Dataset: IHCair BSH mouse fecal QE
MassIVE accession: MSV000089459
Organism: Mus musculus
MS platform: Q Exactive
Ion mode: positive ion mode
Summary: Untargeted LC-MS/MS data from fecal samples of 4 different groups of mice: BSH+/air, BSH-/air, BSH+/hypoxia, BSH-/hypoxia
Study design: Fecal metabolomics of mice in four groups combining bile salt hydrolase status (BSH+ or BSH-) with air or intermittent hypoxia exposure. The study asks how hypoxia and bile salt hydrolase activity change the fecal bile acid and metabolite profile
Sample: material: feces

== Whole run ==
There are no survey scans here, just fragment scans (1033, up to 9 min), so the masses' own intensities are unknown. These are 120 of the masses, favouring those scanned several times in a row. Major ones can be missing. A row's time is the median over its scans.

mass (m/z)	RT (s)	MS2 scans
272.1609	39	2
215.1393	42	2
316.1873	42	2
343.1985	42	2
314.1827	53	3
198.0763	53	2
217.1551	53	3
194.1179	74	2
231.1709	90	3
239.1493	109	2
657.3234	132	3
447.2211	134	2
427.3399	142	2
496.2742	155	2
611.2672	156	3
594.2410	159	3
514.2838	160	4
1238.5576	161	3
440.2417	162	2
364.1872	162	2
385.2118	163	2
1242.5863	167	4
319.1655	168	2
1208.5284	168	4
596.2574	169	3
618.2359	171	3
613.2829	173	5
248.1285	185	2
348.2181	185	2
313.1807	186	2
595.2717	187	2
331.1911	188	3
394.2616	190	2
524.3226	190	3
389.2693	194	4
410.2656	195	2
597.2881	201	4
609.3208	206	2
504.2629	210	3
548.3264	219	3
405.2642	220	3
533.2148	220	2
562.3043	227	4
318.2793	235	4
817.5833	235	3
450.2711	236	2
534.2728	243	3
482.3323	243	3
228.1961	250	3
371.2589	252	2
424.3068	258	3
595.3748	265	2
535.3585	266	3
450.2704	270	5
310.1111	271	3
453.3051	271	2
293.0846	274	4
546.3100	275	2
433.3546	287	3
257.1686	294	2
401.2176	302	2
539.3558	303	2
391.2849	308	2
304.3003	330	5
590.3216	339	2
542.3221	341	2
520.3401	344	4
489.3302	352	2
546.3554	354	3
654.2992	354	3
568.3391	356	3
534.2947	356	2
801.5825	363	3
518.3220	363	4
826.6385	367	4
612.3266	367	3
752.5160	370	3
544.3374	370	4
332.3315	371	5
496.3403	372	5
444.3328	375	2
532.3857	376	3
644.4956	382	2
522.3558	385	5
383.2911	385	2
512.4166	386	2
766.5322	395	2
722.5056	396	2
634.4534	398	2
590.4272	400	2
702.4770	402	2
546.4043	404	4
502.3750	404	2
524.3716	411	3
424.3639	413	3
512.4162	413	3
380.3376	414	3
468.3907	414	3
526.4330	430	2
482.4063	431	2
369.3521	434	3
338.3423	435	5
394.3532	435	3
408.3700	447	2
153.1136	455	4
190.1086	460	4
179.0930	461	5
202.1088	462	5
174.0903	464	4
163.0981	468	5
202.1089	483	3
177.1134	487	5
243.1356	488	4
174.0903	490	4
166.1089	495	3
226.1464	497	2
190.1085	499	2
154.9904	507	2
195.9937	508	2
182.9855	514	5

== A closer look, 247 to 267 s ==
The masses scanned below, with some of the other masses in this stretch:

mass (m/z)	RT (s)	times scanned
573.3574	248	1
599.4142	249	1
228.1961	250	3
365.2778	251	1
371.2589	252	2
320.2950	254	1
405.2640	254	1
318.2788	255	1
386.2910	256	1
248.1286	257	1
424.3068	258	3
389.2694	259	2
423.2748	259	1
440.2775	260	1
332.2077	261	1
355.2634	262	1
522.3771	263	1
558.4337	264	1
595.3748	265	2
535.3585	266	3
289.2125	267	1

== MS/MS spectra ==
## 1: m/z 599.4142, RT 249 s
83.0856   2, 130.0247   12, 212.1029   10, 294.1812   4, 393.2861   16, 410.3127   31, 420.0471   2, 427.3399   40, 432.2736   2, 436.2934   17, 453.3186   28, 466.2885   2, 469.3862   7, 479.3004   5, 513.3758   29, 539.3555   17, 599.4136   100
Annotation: Small ions: 83.0856 C6H11+.

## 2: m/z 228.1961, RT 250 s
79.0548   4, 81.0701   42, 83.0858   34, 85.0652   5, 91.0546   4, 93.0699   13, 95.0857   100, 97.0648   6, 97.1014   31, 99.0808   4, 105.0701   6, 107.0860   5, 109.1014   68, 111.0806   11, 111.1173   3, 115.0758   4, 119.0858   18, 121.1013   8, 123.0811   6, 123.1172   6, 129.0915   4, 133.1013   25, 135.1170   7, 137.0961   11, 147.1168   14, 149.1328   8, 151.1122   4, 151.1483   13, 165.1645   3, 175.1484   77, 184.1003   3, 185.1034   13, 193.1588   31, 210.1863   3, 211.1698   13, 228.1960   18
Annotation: Ion formula C13H26NO2+; adduct and structure open. Likely class: Fatty Acyls.
Assigned peaks: 81.0701: C6H9+ (C7H17NO2 lost) | 83.0858: C6H11+ (C7H15NO2 lost) | 85.0652: C5H9O+ (C8H17NO lost) | 91.0546: C7H7+ | 93.0699: C7H9+ | 95.0857: C7H11+ (C6H15NO2 lost) | 97.0648: C6H9O+ (C7H17NO lost) | 97.1014: C7H13+ (C6H13NO2 lost) | 105.0701: C8H9+ | 107.0860: C8H11+ | 109.1014: C8H13+ (C5H13NO2 lost) | 111.0806: C7H11O+ (C6H15NO lost) | 119.0858: C9H11+ | 121.1013: C9H13+ | 123.0811: C8H11O+ | 123.1172: C9H15+ (C4H11NO2 lost) | 133.1013: C10H13+ | 135.1170: C10H15+ | 147.1168: C11H15+ | 149.1328: C11H17+ | 151.1483: C11H19+ (C2H7NO2 lost) | 175.1484: C13H19+ (2 H2O + NH3 lost) | 193.1588: C13H21O+ (H2O + NH3 lost) | 211.1698: C13H23O2+ (NH3 lost) | 228.1960: precursor

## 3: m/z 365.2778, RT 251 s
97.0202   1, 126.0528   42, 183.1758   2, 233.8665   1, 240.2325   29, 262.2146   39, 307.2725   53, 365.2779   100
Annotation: [M+Na]+ of C19H38N2O3: Lauramidopropyl betaine, CCCCCCCCCCCC(=O)NCCC[N+](C)(C)CC(=O)[O-], or an isomer much like it. Likely class: Carboxylic acids and derivatives.
Assigned peaks: 126.0528: C4H9NNaO2+ | 240.2325: C15H30NO+ (C4H8NNaO2 lost) | 262.2146: C15H29NNaO+ (C4H9NO2 lost) | 307.2725: C17H36N2NaO+ (C2H2O2 lost) | 365.2779: precursor

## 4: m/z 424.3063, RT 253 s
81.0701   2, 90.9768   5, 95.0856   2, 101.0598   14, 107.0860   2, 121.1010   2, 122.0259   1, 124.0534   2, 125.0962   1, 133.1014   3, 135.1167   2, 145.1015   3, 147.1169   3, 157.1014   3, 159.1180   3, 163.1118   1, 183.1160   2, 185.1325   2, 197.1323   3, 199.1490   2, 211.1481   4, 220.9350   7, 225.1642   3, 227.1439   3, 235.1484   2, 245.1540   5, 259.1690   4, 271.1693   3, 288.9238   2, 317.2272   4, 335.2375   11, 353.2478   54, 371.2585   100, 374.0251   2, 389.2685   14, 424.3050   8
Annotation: [M+NH4]+ of C24H38O5; best candidate, uncertain: 3-Dehydrocholic acid, CC(CCC(=O)O)C1CCC2C3C(O)CC4CC(=O)CCC4(C)C3CC(O)C12C. Likely class: Steroids and steroid derivatives.
Structure candidates for C24H38O5 [M+NH4]+, most likely first: 0.51 3-Dehydrocholic acid, CC(CCC(=O)O)C1CCC2C3C(O)CC4CC(=O)CCC4(C)C3CC(O)C12C | 0.06 6alpha,7alpha-Dihydroxy-3-oxo-5beta-cholan-24-oic Acid, CC(CCC(=O)O)C1CCC2C3C(O)C(O)C4CC(=O)CCC4(C)C3CCC12C | 0.05 6beta,12alpha-Dihydroxy-3-oxo-5beta-cholan-24-oic Acid, CC(CCC(=O)O)C1CCC2C3CC(O)C4CC(=O)CCC4(C)C3CC(O)C12C | 0.05 CC(CCC(=O)O)C1CCC2C3CCC4CC(O)CC(=O)C4(C)C3CC(O)C12C | 0.33 not listed
Assigned peaks: 101.0598: C5H9O2+ | 335.2375: C24H31O+ | 353.2478: C24H33O2+ | 371.2585: C24H35O3+ (2 H2O + NH3 lost) | 389.2685: C24H37O4+ (H2O + NH3 lost) | 424.3050: precursor

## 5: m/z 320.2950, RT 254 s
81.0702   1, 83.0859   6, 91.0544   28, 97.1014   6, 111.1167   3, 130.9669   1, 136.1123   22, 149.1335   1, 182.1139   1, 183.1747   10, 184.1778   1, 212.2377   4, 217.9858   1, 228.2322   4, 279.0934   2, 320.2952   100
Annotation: Ion C21H38NO+, likely [M]+ of C21H38NO; structure open. Likely class: Benzene and substituted derivatives.
Assigned peaks: 81.0702: C6H9+ | 83.0859: C6H11+ | 91.0544: C7H7+ | 97.1014: C7H13+ | 111.1167: C8H15+ | 136.1123: C9H14N+ (C12H24O lost) | 149.1335: C11H17+ (C10H21NO lost) | 183.1747: C12H23O+ (C9H15N lost) | 212.2377: C14H30N+ (C7H8O lost) | 228.2322: C14H30NO+ (C7H8 lost) | 320.2952: precursor

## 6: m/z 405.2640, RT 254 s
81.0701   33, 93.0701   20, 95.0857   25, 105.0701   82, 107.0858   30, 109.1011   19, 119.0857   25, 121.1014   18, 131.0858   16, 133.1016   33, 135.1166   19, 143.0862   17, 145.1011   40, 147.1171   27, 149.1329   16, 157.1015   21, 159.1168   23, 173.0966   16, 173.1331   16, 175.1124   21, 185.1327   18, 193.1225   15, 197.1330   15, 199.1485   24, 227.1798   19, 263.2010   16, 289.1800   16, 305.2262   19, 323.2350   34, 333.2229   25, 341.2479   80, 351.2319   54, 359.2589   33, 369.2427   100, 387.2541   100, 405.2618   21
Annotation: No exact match. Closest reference: 12-Ketolithocholic acid, CC(CCC(=O)O)C1CCC2C3CCC4CC(O)CCC4(C)C3CC(=O)C12C ([M+H]+ 391.2843), shifted by +13.9793 (+O -H2). 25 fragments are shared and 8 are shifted. That gives C24H36O5 ([M+H]+). The scaffold is a hypothesis.
Assigned peaks: 81.0701: C6H9+ | 93.0701: C7H9+ | 95.0857: C7H11+ | 105.0701: C8H9+ | 107.0858: C8H11+ | 109.1011: C8H13+ | 119.0857: C9H11+ | 121.1014: C9H13+ | 131.0858: C10H11+ | 133.1016: C10H13+ | 135.1166: C10H15+ | 143.0862: C11H11+ | 145.1011: C11H13+ | 147.1171: C11H15+ | 149.1329: C11H17+ | 157.1015: C12H13+ | 159.1168: C12H15+ | 173.0966: C12H13O+ | 173.1331: C13H17+ | 175.1124: C12H15O+ | 185.1327: C14H17+ | 199.1485: C15H19+ | 227.1798: C17H23+ (C7H14O5 lost) | 333.2229: C24H29O+ | 341.2479: C23H33O2+ (CH2O2 + H2O lost) | 351.2319: C24H31O2+ (3 H2O lost) | 369.2427: C24H33O3+ (2 H2O lost) | 387.2541: C24H35O4+ (H2O lost) | 405.2618: precursor

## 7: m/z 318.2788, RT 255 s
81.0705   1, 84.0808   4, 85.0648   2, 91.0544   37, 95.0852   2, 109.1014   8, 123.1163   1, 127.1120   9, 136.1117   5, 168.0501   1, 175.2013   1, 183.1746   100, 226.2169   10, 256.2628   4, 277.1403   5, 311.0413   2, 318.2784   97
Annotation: Ion C21H36NO+, likely [M]+ of C21H36NO; structure open. Likely class: Benzene and substituted derivatives.
Structure candidates for C21H36NO [M]+, most likely first: 0.19 CCCCCCCC(=O)CCCC[N+](C)(C)Cc1ccccc1 (in silico) | 0.81 not listed
Assigned peaks: 91.0544: C7H7+ | 109.1014: C8H13+ | 127.1120: C8H15O+ (C13H21N lost) | 136.1117: C9H14N+ (C12H22O lost) | 183.1746: C12H23O+ (C9H13N lost) | 226.2169: C14H28NO+ (C7H8 lost) | 318.2784: precursor

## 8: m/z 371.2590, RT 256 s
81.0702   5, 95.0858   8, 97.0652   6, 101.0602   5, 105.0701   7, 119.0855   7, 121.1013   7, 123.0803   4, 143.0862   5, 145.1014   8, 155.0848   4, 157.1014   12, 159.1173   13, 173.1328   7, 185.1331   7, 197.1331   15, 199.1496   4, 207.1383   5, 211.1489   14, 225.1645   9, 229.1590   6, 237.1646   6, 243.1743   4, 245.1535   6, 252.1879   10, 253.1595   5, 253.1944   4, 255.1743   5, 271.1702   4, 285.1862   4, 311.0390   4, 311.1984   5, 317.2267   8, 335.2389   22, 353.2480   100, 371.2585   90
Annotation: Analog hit: Hyodeoxycholic acid | CC(CCC(=O)O)C1CCC2C3CC(O)C4CC(O)CCC4(C)C3CCC12C | [M+H-H2O]+ | delta -4.0313 | -H4. (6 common, 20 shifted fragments) That gives C24H35O3+. The formula is firmer than the structure.
Assigned peaks: 81.0702: C6H9+ | 95.0858: C7H11+ | 105.0701: C8H9+ | 119.0855: C9H11+ | 121.1013: C9H13+ | 143.0862: C11H11+ | 145.1014: C11H13+ | 155.0848: C12H11+ | 157.1014: C12H13+ | 159.1173: C12H15+ | 185.1331: C14H17+ (C10H18O3 lost) | 197.1331: C15H17+ (C9H18O3 lost) | 207.1383: C13H19O2+ (C11H16O lost) | 211.1489: C16H19+ (C8H16O3 lost) | 225.1645: C17H21+ (C7H14O3 lost) | 229.1590: C16H21O+ (C8H14O2 lost) | 243.1743: C17H23O+ (C7H12O2 lost) | 245.1535: C16H21O2+ (C8H14O lost) | 271.1702: C18H23O2+ (C6H12O lost) | 317.2267: C24H29+ (3 H2O lost) | 353.2480: C24H33O2+ (H2O lost) | 371.2585: precursor

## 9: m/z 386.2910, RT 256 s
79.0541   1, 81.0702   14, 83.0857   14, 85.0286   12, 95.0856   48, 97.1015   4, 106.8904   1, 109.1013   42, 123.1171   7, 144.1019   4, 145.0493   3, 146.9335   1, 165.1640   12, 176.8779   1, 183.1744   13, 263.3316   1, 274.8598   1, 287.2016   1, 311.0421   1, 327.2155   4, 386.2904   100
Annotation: Ion formula C21H40NO5+; adduct and structure open.
Assigned peaks: 81.0702: C6H9+ | 83.0857: C6H11+ | 85.0286: C4H5O2+ | 95.0856: C7H11+ | 97.1015: C7H13+ | 109.1013: C8H13+ | 123.1171: C9H15+ | 144.1019: C7H14NO2+ | 145.0493: C6H9O4+ | 165.1640: C12H21+ | 183.1744: C12H23O+ | 386.2904: precursor

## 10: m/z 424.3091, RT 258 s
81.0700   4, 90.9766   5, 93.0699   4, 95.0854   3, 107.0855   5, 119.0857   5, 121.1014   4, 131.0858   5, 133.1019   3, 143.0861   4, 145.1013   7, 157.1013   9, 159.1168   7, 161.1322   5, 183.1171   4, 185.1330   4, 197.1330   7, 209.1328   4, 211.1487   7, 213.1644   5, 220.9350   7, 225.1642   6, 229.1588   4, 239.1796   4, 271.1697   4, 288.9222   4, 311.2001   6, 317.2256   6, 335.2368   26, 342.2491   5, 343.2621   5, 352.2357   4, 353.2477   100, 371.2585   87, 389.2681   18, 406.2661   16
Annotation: Small ions: 159.1168 C12H15+, 157.1013 C12H13+, 145.1013 C11H13+.

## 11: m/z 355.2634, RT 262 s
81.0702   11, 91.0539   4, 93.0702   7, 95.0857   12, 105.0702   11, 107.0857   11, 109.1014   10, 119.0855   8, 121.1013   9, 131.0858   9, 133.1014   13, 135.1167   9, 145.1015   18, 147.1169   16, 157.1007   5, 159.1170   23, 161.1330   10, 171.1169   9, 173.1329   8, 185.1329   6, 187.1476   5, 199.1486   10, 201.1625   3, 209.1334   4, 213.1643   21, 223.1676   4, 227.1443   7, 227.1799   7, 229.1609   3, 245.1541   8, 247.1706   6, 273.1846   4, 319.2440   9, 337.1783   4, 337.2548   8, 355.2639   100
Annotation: Ion formula C24H35O2+; adduct and structure open. Likely class: Steroids and steroid derivatives.
Assigned peaks: 81.0702: C6H9+ | 91.0539: C7H7+ | 93.0702: C7H9+ | 95.0857: C7H11+ | 105.0702: C8H9+ | 107.0857: C8H11+ | 109.1014: C8H13+ | 119.0855: C9H11+ | 121.1013: C9H13+ | 131.0858: C10H11+ | 133.1014: C10H13+ | 135.1167: C10H15+ | 145.1015: C11H13+ | 147.1169: C11H15+ | 157.1007: C12H13+ (C12H22O2 lost) | 159.1170: C12H15+ (C12H20O2 lost) | 161.1330: C12H17+ (C12H18O2 lost) | 171.1169: C13H15+ (C11H20O2 lost) | 173.1329: C13H17+ (C11H18O2 lost) | 185.1329: C14H17+ (C10H18O2 lost) | 187.1476: C14H19+ (C10H16O2 lost) | 199.1486: C15H19+ (C9H16O2 lost) | 209.1334: C16H17+ (C8H18O2 lost) | 213.1643: C16H21+ (C8H14O2 lost) | 227.1443: C16H19O+ (C8H16O lost) | 227.1799: C17H23+ (C7H12O2 lost) | 245.1541: C16H21O2+ (C8H14 lost) | 247.1706: C16H23O2+ (C8H12 lost) | 273.1846: C18H25O2+ (C6H10 lost) | 355.2639: precursor

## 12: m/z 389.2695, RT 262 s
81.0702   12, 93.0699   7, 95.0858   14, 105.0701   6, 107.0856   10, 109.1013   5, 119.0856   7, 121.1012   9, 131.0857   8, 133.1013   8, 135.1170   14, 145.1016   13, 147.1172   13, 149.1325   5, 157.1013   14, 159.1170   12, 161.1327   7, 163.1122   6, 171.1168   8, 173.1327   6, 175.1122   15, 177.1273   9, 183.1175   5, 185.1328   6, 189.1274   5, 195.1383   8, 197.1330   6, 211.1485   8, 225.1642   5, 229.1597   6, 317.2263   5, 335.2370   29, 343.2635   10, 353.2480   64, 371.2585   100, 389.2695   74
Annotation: Appears at about the same time as scan 4, and together they fit one molecule, C24H38O5, as [M+NH4]+ there and [M+H-H2O]+ here. The ion is then C24H37O4+.
Assigned peaks: 81.0702: C6H9+ | 93.0699: C7H9+ | 95.0858: C7H11+ | 105.0701: C8H9+ | 107.0856: C8H11+ | 109.1013: C8H13+ | 119.0856: C9H11+ | 121.1012: C9H13+ | 131.0857: C10H11+ | 133.1013: C10H13+ | 135.1170: C10H15+ | 145.1016: C11H13+ | 147.1172: C11H15+ | 149.1325: C11H17+ | 157.1013: C12H13+ | 159.1170: C12H15+ | 161.1327: C12H17+ | 163.1122: C11H15O+ | 171.1168: C13H15+ | 173.1327: C13H17+ | 175.1122: C12H15O+ | 177.1273: C12H17O+ | 183.1175: C14H15+ | 185.1328: C14H17+ | 189.1274: C13H17O+ | 195.1383: C12H19O2+ (C12H18O2 lost) | 197.1330: C15H17+ (C9H20O4 lost) | 211.1485: C16H19+ (C8H18O4 lost) | 225.1642: C17H21+ (C7H16O4 lost) | 229.1597: C16H21O+ (C8H16O3 lost) | 317.2263: C24H29+ | 335.2370: C24H31O+ (3 H2O lost) | 343.2635: C23H35O2+ (CH2O2 lost) | 353.2480: C24H33O2+ (2 H2O lost) | 371.2585: C24H35O3+ (H2O lost) | 389.2695: precursor

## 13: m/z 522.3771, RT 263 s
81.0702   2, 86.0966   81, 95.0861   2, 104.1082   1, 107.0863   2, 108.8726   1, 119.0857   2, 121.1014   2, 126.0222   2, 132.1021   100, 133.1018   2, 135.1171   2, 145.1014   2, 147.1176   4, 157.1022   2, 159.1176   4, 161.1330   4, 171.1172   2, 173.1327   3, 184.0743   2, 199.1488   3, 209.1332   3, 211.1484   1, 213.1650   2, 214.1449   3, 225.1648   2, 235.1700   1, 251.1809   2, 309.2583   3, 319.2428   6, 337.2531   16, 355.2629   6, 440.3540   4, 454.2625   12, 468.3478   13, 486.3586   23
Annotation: Ion C30H52NO6+, likely [M+H]+ of C30H51NO6; structure open. Likely class: Steroids and steroid derivatives.
Structure candidates for C30H51NO6 [M+H]+, most likely first: 0.20 CC(C)CC(NC(=O)CCC(C)C1CCC2C3C(O)C(O)C4CC(O)CCC4(C)C3CCC12C)C(=O)O (in silico) | 0.03 Ile/Leu-gMCA, CCC(C)C(NC(=O)CCC(C)C1CCC2C3C(O)C(O)C4CC(O)CCC4(C)C3CCC12C)C(=O)O (in silico) | 0.77 not listed
Assigned peaks: 86.0966: C5H12N+ | 132.1021: C6H14NO2+ | 147.1176: C11H15+ | 161.1330: C12H17+ | 440.3540: C29H46NO2+ | 468.3478: C30H46NO3+ (3 H2O lost) | 486.3586: C30H48NO4+ (2 H2O lost)

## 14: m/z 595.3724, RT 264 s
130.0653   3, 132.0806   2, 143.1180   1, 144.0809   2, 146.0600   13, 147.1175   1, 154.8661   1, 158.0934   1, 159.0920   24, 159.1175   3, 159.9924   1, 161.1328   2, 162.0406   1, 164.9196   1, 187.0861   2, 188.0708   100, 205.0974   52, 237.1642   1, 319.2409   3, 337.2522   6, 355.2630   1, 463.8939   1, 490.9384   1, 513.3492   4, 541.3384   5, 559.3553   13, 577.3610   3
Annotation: Ion C35H51N2O6+, likely [M+H]+ of C35H50N2O6; structure open.
Assigned peaks: 146.0600: C9H8NO+ | 159.0920: C10H11N2+ | 188.0708: C11H10NO2+ | 205.0974: C11H13N2O2+ | 337.2522: C24H33O+ | 513.3492: C34H45N2O2+ | 559.3553: C35H47N2O4+ (2 H2O lost)

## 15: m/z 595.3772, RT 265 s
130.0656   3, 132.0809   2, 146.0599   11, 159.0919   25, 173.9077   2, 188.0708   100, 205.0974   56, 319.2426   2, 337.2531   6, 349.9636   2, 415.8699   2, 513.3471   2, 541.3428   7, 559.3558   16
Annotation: Ion C35H51N2O6+, likely [M+H]+ of C35H50N2O6; structure open. Likely class: Steroids and steroid derivatives.
Assigned peaks: 146.0599: C9H8NO+ | 159.0919: C10H11N2+ | 188.0708: C11H10NO2+ | 205.0974: C11H13N2O2+ | 337.2531: C24H33O+ | 541.3428: C35H45N2O3+ (3 H2O lost) | 559.3558: C35H47N2O4+ (2 H2O lost)

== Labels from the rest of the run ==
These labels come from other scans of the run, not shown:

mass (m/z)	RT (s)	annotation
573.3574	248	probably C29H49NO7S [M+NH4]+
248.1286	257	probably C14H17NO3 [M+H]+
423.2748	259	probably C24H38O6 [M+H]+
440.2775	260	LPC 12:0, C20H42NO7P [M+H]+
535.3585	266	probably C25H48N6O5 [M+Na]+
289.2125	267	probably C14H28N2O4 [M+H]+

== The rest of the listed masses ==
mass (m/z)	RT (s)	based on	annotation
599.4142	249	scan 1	not assigned
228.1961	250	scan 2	C13H26NO2+
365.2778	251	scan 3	Lauramidopropyl betaine or an isomer, C19H38N2O3 [M+Na]+, usually a lab contaminant
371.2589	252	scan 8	C24H35O3+
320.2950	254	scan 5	probably C21H38NO [M]+
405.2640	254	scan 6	probably C24H36O5 [M+H]+
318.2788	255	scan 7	probably C21H36NO [M]+
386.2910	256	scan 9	C21H40NO5+
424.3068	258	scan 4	tentatively 3-Dehydrocholic acid, C24H38O5 [M+NH4]+
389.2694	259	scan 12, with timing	probably [M+H-H2O]+ of the molecule that gives 424.3068 (tentatively 3-Dehydrocholic acid)
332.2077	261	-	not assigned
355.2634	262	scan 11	C24H35O2+
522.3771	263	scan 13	probably C30H51NO6 [M+H]+
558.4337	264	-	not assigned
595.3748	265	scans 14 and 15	probably C35H50N2O6 [M+H]+

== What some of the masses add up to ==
- At 258 s, 2 masses probably come from one molecule, tentatively 3-Dehydrocholic acid (C24H38O5): 424.3068 [M+NH4]+ and 389.2694 [M+H-H2O]+.